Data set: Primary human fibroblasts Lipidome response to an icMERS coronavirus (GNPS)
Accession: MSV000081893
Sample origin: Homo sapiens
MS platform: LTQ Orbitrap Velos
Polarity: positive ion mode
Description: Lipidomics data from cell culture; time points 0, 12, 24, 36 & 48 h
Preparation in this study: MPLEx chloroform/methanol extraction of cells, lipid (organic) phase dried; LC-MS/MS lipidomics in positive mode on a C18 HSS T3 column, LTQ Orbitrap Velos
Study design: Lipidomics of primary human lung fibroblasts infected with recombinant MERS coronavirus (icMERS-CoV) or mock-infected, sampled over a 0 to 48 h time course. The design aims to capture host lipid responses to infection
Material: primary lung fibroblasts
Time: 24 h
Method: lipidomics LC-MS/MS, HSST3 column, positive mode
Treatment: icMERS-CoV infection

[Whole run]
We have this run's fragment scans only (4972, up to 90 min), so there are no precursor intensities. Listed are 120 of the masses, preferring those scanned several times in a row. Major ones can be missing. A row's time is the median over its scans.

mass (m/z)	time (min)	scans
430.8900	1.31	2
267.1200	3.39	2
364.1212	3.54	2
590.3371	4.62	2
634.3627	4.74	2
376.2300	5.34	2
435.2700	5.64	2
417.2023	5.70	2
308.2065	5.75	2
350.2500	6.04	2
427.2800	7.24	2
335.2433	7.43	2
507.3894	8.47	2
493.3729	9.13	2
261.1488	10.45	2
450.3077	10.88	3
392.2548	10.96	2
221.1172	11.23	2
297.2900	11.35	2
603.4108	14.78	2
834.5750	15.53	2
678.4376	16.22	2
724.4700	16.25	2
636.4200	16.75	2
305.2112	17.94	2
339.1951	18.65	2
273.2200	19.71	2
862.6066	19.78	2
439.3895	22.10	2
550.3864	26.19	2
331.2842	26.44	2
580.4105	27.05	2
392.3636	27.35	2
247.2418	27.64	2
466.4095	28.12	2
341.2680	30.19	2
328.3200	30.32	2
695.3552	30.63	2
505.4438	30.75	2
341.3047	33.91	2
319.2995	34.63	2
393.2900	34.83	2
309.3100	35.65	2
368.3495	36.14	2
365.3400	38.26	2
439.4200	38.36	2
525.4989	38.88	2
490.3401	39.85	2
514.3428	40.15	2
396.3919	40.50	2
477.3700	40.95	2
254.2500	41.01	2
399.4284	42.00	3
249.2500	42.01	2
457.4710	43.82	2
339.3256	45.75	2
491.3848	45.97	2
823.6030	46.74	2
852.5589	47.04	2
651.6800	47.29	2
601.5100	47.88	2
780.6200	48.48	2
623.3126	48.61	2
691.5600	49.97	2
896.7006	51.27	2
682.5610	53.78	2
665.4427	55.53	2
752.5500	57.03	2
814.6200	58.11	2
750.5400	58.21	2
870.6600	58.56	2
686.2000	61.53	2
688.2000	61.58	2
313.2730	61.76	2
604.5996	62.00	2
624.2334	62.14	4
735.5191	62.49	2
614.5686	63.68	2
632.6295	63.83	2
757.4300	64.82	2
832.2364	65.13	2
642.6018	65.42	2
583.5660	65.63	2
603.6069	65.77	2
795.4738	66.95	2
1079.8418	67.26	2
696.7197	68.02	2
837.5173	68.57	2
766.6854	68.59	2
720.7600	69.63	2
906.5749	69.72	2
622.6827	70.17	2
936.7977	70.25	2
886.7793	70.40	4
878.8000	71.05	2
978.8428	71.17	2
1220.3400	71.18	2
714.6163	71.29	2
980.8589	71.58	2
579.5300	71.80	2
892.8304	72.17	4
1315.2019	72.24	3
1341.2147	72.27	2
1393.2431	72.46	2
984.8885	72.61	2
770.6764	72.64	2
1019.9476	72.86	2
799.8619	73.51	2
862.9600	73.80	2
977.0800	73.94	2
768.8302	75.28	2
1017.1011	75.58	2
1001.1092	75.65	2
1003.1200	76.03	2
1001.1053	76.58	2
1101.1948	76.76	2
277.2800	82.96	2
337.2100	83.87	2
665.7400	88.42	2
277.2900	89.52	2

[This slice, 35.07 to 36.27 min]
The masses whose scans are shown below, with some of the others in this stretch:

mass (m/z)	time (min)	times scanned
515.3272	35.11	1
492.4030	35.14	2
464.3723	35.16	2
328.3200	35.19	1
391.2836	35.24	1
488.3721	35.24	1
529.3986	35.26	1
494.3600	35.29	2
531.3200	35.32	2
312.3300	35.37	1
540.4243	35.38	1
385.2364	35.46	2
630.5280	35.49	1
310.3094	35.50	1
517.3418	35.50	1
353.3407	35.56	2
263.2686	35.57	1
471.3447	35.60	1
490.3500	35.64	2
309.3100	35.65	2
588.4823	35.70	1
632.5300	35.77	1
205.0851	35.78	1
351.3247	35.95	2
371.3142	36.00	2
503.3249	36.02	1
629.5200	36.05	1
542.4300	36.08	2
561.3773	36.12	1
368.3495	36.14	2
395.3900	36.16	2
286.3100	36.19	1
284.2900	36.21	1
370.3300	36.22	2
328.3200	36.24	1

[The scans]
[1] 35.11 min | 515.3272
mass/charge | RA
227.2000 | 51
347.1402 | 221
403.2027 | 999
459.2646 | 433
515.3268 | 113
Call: Ion C31H48O4P+, likely [M+H]+ of C31H47O4P; structure open.
Peak formulas, by exact mass:
515.3268 C31H48O4P+ (precursor)
459.2646 C27H40O4P+ loss of C4H8
403.2027 C23H32O4P+
347.1402 C19H24O4P+

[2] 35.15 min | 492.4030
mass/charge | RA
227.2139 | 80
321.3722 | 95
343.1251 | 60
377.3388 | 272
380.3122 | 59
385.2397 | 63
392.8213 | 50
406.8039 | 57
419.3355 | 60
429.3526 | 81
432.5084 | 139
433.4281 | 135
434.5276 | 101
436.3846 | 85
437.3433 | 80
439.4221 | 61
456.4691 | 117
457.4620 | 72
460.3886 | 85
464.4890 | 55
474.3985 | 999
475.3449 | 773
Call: Ion formula probably C30H54NO4+. This scan alone may not settle the call.
Peak formulas, by exact mass:
474.3985 C30H52NO3+ loss of H2O
380.3122 C23H42NO3+
377.3388 C25H45O2+

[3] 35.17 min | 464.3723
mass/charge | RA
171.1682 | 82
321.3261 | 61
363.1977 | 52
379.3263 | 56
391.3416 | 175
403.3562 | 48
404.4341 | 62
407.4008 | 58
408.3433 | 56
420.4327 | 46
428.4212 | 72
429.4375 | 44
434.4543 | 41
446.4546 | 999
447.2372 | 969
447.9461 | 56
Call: The ion is C28H50NO4+. This scan alone may not settle the call. Some main peaks are unassigned, so the spectrum may be mixed.

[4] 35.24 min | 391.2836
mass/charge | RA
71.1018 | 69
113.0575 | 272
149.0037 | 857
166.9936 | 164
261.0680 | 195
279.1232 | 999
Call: Ion formula probably C24H39O4+. This scan alone may not settle the call. Some main peaks are unassigned, so the spectrum may be mixed.

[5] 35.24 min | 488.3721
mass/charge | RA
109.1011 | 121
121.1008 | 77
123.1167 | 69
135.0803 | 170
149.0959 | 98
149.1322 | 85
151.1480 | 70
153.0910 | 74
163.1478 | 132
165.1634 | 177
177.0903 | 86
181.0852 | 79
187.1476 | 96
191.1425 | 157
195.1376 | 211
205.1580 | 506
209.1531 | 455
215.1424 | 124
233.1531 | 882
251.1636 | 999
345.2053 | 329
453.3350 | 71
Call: Ion C30H50NO4+, likely [M+NH4]+ of C30H46O4; structure open.
Peak formulas, by exact mass:
453.3350 C30H45O3+ loss of H2O + NH3
345.2053 C21H29O4+
251.1636 C15H23O3+
233.1531 C15H21O2+
215.1424 C15H19O+
209.1531 C13H21O2+
205.1580 C14H21O+
195.1376 C12H19O2+
191.1425 C13H19O+
187.1476 C14H19+
181.0852 C10H13O3+
177.0903 C11H13O2+
165.1634 C12H21+
163.1478 C12H19+
153.0910 C9H13O2+
151.1480 C11H19+
149.1322 C11H17+
149.0959 C10H13O+
135.0803 C9H11O+
123.1167 C9H15+
121.1008 C9H13+
109.1011 C8H13+

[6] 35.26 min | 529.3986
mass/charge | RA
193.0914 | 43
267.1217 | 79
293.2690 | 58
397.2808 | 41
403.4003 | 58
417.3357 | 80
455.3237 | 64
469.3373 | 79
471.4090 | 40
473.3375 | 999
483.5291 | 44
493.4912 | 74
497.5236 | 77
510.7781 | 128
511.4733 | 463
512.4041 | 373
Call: The ion is C32H53N2O4+. This ion alone may not settle the call.
Peak formulas, by exact mass:
473.3375 C28H45N2O4+ loss of C4H8
469.3373 C29H45N2O3+ loss of C3H8O
455.3237 C28H43N2O3+ loss of C4H10O
417.3357 C27H45O3+
397.2808 C25H37N2O2+

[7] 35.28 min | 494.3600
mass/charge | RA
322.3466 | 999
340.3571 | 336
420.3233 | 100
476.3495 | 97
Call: [M+H]+ of LPE O-20:1, C25H52NO6P.
Peak formulas, by exact mass:
476.3495 C25H51NO5P+ loss of H2O
420.3233 C22H47NO4P+ loss of C3H6O2
340.3571 C22H46NO+
322.3466 C22H44N+

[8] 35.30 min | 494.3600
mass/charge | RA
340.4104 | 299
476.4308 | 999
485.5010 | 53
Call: The ion is C25H53NO6P+. This scan alone may not settle the call. Some main peaks are unassigned, so the spectrum may be mixed.

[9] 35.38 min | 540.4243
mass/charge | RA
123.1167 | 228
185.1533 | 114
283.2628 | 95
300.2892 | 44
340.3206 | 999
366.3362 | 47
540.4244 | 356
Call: Ion C31H58NO6+, likely [M+H]+ of C31H57NO6; structure open. Likely class: Fatty Acyls.
Possible structures for C31H57NO6 [M+H]+ (probability):
CCCCCCCCCCCCCCCC(=O)OCCN1C(C)(C)CC(OC(=O)CCC(=O)O)CC1(C)C (in silico), p=0.22
other, p=0.78
Peak formulas, by exact mass:
540.4244 C31H58NO6+ (precursor)
366.3362 C23H44NO2+
340.3206 C21H42NO2+
300.2892 C18H38NO2+
283.2628 C18H35O2+
185.1533 C11H21O2+
123.1167 C9H15+

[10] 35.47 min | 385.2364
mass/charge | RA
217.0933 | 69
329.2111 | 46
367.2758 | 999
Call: The ion is C24H33O4+. This scan alone may not settle the call. Some main peaks are unassigned, so the spectrum may be mixed.

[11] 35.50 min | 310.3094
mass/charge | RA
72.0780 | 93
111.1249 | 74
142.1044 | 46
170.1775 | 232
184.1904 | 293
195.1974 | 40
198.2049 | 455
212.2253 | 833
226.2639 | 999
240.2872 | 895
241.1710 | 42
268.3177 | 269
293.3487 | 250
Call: Ion formula probably C20H40NO+. This scan alone may not settle the call. Some main peaks are unassigned, so the spectrum may be mixed.

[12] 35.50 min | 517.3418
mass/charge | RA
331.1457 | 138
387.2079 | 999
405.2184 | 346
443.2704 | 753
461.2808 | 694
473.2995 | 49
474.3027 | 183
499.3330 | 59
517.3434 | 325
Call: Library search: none. Candidate ion formulas, none certain: C33H45N2O3+ 0.36. Precursor loses C4H8 to 461.2808.

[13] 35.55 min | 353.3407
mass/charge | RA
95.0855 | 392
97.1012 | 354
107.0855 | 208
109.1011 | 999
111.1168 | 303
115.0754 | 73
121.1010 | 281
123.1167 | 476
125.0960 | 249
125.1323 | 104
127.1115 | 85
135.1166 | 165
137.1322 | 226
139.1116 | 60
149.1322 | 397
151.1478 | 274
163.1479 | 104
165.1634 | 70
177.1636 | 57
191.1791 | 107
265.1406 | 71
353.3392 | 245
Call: Ion C23H45O2+, likely [M+H]+ of C23H44O2; structure open.
Peak formulas, by exact mass:
353.3392 C23H45O2+ (precursor)
191.1791 C14H23+
177.1636 C13H21+
165.1634 C12H21+
163.1479 C12H19+
151.1478 C11H19+
149.1322 C11H17+
139.1116 C9H15O+
137.1322 C10H17+
135.1166 C10H15+
127.1115 C8H15O+
125.1323 C9H17+
125.0960 C8H13O+
123.1167 C9H15+
121.1010 C9H13+
115.0754 C6H11O2+
111.1168 C8H15+
109.1011 C8H13+
107.0855 C8H11+
97.1012 C7H13+
95.0855 C7H11+

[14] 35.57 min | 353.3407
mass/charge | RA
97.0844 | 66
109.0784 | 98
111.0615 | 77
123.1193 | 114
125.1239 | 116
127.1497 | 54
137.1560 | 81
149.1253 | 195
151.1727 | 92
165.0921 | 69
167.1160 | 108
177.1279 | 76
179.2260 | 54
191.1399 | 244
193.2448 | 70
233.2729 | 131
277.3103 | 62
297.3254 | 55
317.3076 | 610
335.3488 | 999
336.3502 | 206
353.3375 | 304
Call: The ion is C23H45O2+. This scan alone may not settle the call. Some main peaks are unassigned, so the spectrum may be mixed.

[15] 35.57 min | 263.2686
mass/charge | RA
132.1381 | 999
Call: Ion formula probably C14H35N2O2+. This scan alone may not settle the call.
Peak formulas, by exact mass:
132.1381 C7H18NO+

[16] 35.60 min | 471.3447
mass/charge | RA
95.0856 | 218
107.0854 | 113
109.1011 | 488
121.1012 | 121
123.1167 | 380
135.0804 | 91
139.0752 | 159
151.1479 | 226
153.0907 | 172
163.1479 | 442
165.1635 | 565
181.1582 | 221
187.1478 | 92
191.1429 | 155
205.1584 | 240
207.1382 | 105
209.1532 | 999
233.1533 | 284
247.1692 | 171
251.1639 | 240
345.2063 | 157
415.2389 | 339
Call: Ion C30H47O4+, likely [M+H]+ of C30H46O4; structure open.
Peak formulas, by exact mass:
345.2063 C21H29O4+
251.1639 C15H23O3+
247.1692 C16H23O2+
233.1533 C15H21O2+
209.1532 C13H21O2+
207.1382 C13H19O2+
205.1584 C14H21O+
191.1429 C13H19O+
187.1478 C14H19+
181.1582 C12H21O+
165.1635 C12H21+
163.1479 C12H19+
153.0907 C9H13O2+
151.1479 C11H19+
139.0752 C8H11O2+
135.0804 C9H11O+
123.1167 C9H15+
121.1012 C9H13+
109.1011 C8H13+
107.0854 C8H11+
95.0856 C7H11+

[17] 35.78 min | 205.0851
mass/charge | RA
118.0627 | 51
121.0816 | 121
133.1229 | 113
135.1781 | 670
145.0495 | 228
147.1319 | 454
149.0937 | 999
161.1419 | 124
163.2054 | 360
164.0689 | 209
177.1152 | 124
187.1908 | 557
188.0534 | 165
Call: The ion is C12H13O3+. This scan alone may not settle the call. Some main peaks are unassigned, so the spectrum may be mixed.

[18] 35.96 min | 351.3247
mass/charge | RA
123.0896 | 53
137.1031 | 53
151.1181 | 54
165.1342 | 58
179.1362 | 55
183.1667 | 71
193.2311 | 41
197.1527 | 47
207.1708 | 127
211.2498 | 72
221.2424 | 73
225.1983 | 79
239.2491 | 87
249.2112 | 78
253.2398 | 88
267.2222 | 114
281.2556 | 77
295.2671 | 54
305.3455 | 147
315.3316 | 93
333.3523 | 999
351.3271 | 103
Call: The ion is C23H43O2+. This scan alone may not settle the call. Some main peaks are unassigned, so the spectrum may be mixed.

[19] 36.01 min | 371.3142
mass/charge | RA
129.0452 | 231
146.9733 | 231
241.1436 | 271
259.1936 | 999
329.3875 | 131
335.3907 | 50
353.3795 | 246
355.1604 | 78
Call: The ion is C22H43O4+. This scan alone may not settle the call. Some main peaks are unassigned, so the spectrum may be mixed.

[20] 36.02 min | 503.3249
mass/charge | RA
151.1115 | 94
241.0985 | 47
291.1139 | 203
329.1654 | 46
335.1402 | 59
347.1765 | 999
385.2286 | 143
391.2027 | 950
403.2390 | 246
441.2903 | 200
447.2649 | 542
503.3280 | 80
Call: Ion C30H48O4P+, likely [M+H]+ of C30H47O4P; structure open. Likely class: Benzene and substituted derivatives.
Possible structures for C30H47O4P [M+H]+ (probability):
bis(2,4-ditert-butylphenyl) 2-hydroxyethyl phosphite, CC(C)(C)c1ccc(OP(OCCO)Oc2ccc(C(C)(C)C)cc2C(C)(C)C)c(C(C)(C)C)c1, p=0.24
other, p=0.76
Peak formulas, by exact mass:
503.3280 C30H48O4P+ (precursor)
447.2649 C26H40O4P+ loss of C4H8
403.2390 C24H36O3P+
391.2027 C22H32O4P+
347.1765 C20H28O3P+
335.1402 C18H24O4P+
291.1139 C16H20O3P+
151.1115 C10H15O+

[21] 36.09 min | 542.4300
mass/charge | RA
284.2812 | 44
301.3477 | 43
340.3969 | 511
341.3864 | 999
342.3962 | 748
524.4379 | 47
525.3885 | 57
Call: Ion formula probably C31H58NO6+. What was isolated is the M+2 isotope of that ion.

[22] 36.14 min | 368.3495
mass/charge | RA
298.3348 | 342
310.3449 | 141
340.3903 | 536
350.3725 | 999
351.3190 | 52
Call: Ion formula probably C23H46NO2+. This scan alone may not settle the call. Some main peaks are unassigned, so the spectrum may be mixed.

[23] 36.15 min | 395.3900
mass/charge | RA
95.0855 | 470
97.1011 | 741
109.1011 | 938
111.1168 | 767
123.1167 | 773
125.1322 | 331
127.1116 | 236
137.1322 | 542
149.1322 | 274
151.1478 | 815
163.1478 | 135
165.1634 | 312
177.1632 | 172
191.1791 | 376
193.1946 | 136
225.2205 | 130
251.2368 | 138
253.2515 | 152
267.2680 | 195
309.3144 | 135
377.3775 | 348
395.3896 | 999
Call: Ion C26H51O2+, likely [M+H]+ of C26H50O2; structure open.
Peak formulas, by exact mass:
395.3896 C26H51O2+ (precursor)
377.3775 C26H49O+ loss of H2O
309.3144 C21H41O+ loss of C5H10O
267.2680 C18H35O+
253.2515 C17H33O+
251.2368 C17H31O+
225.2205 C15H29O+
193.1946 C14H25+
191.1791 C14H23+
177.1632 C13H21+
165.1634 C12H21+
163.1478 C12H19+
151.1478 C11H19+
149.1322 C11H17+
137.1322 C10H17+
127.1116 C8H15O+
125.1322 C9H17+
123.1167 C9H15+
111.1168 C8H15+
109.1011 C8H13+
97.1011 C7H13+
95.0855 C7H11+

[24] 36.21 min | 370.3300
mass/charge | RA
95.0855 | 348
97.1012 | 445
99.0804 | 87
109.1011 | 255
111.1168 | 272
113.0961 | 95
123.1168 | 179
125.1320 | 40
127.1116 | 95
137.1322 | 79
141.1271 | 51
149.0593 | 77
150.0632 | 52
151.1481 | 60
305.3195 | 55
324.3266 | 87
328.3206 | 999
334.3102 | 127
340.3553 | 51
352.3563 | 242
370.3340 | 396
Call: Ion C22H44NO3+, likely [M+H]+ of C22H43NO3; structure open.
Peak formulas, by exact mass:
370.3340 C22H44NO3+ (precursor)
334.3102 C22H40NO+ loss of 2 H2O
328.3206 C20H42NO2+ loss of C2H2O
324.3266 C21H42NO+ loss of CH2O2
151.1481 C11H19+
141.1271 C9H17O+
137.1322 C10H17+
127.1116 C8H15O+
125.1320 C9H17+
123.1168 C9H15+
113.0961 C7H13O+
111.1168 C8H15+
109.1011 C8H13+
99.0804 C6H11O+
97.1012 C7H13+
95.0855 C7H11+

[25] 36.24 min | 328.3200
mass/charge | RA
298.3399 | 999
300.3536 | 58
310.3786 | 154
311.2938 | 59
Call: The ion is C20H42NO2+. Some main peaks are unassigned, so the spectrum may be mixed.

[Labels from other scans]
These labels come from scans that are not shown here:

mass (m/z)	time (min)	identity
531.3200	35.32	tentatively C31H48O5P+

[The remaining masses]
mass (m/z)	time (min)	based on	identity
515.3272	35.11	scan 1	probably C31H47O4P [M+H]+
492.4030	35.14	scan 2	tentatively C30H54NO4+
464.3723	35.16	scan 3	probably C28H50NO4+ (the spectrum may be mixed)
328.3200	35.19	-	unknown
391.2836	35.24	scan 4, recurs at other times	tentatively C24H39O4+ (the spectrum may be mixed) (perhaps background, or a peak's tail)
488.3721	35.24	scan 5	probably C30H46O4 [M+NH4]+
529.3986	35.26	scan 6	probably C32H53N2O4+
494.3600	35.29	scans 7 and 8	LPE O-20:1, C25H52NO6P [M+H]+
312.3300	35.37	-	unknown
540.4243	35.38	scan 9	probably C31H57NO6 [M+H]+
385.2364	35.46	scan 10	probably C24H33O4+ (the spectrum may be mixed)
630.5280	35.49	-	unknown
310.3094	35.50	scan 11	tentatively C20H40NO+ (the spectrum may be mixed)
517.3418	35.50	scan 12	unknown
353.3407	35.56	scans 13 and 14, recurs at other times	probably C23H44O2 [M+H]+ (perhaps background, or a peak's tail)
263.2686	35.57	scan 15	tentatively C14H35N2O2+
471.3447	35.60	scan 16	probably C30H46O4 [M+H]+
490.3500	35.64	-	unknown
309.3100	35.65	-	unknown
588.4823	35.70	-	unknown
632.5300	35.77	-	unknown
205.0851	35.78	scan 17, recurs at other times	probably C12H13O3+ (the spectrum may be mixed) (perhaps background, or a peak's tail)
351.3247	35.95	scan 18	probably C23H43O2+ (the spectrum may be mixed)
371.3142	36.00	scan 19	probably C22H43O4+ (the spectrum may be mixed)
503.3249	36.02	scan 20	probably C30H47O4P [M+H]+
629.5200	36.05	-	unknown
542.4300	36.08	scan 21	perhaps an isotope peak of C31H58NO6+
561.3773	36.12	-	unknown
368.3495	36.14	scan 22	tentatively C23H46NO2+ (the spectrum may be mixed)
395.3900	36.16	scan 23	probably C26H50O2 [M+H]+
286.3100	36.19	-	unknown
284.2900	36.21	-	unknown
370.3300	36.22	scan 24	probably C22H43NO3 [M+H]+
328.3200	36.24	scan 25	probably C20H42NO2+ (the spectrum may be mixed)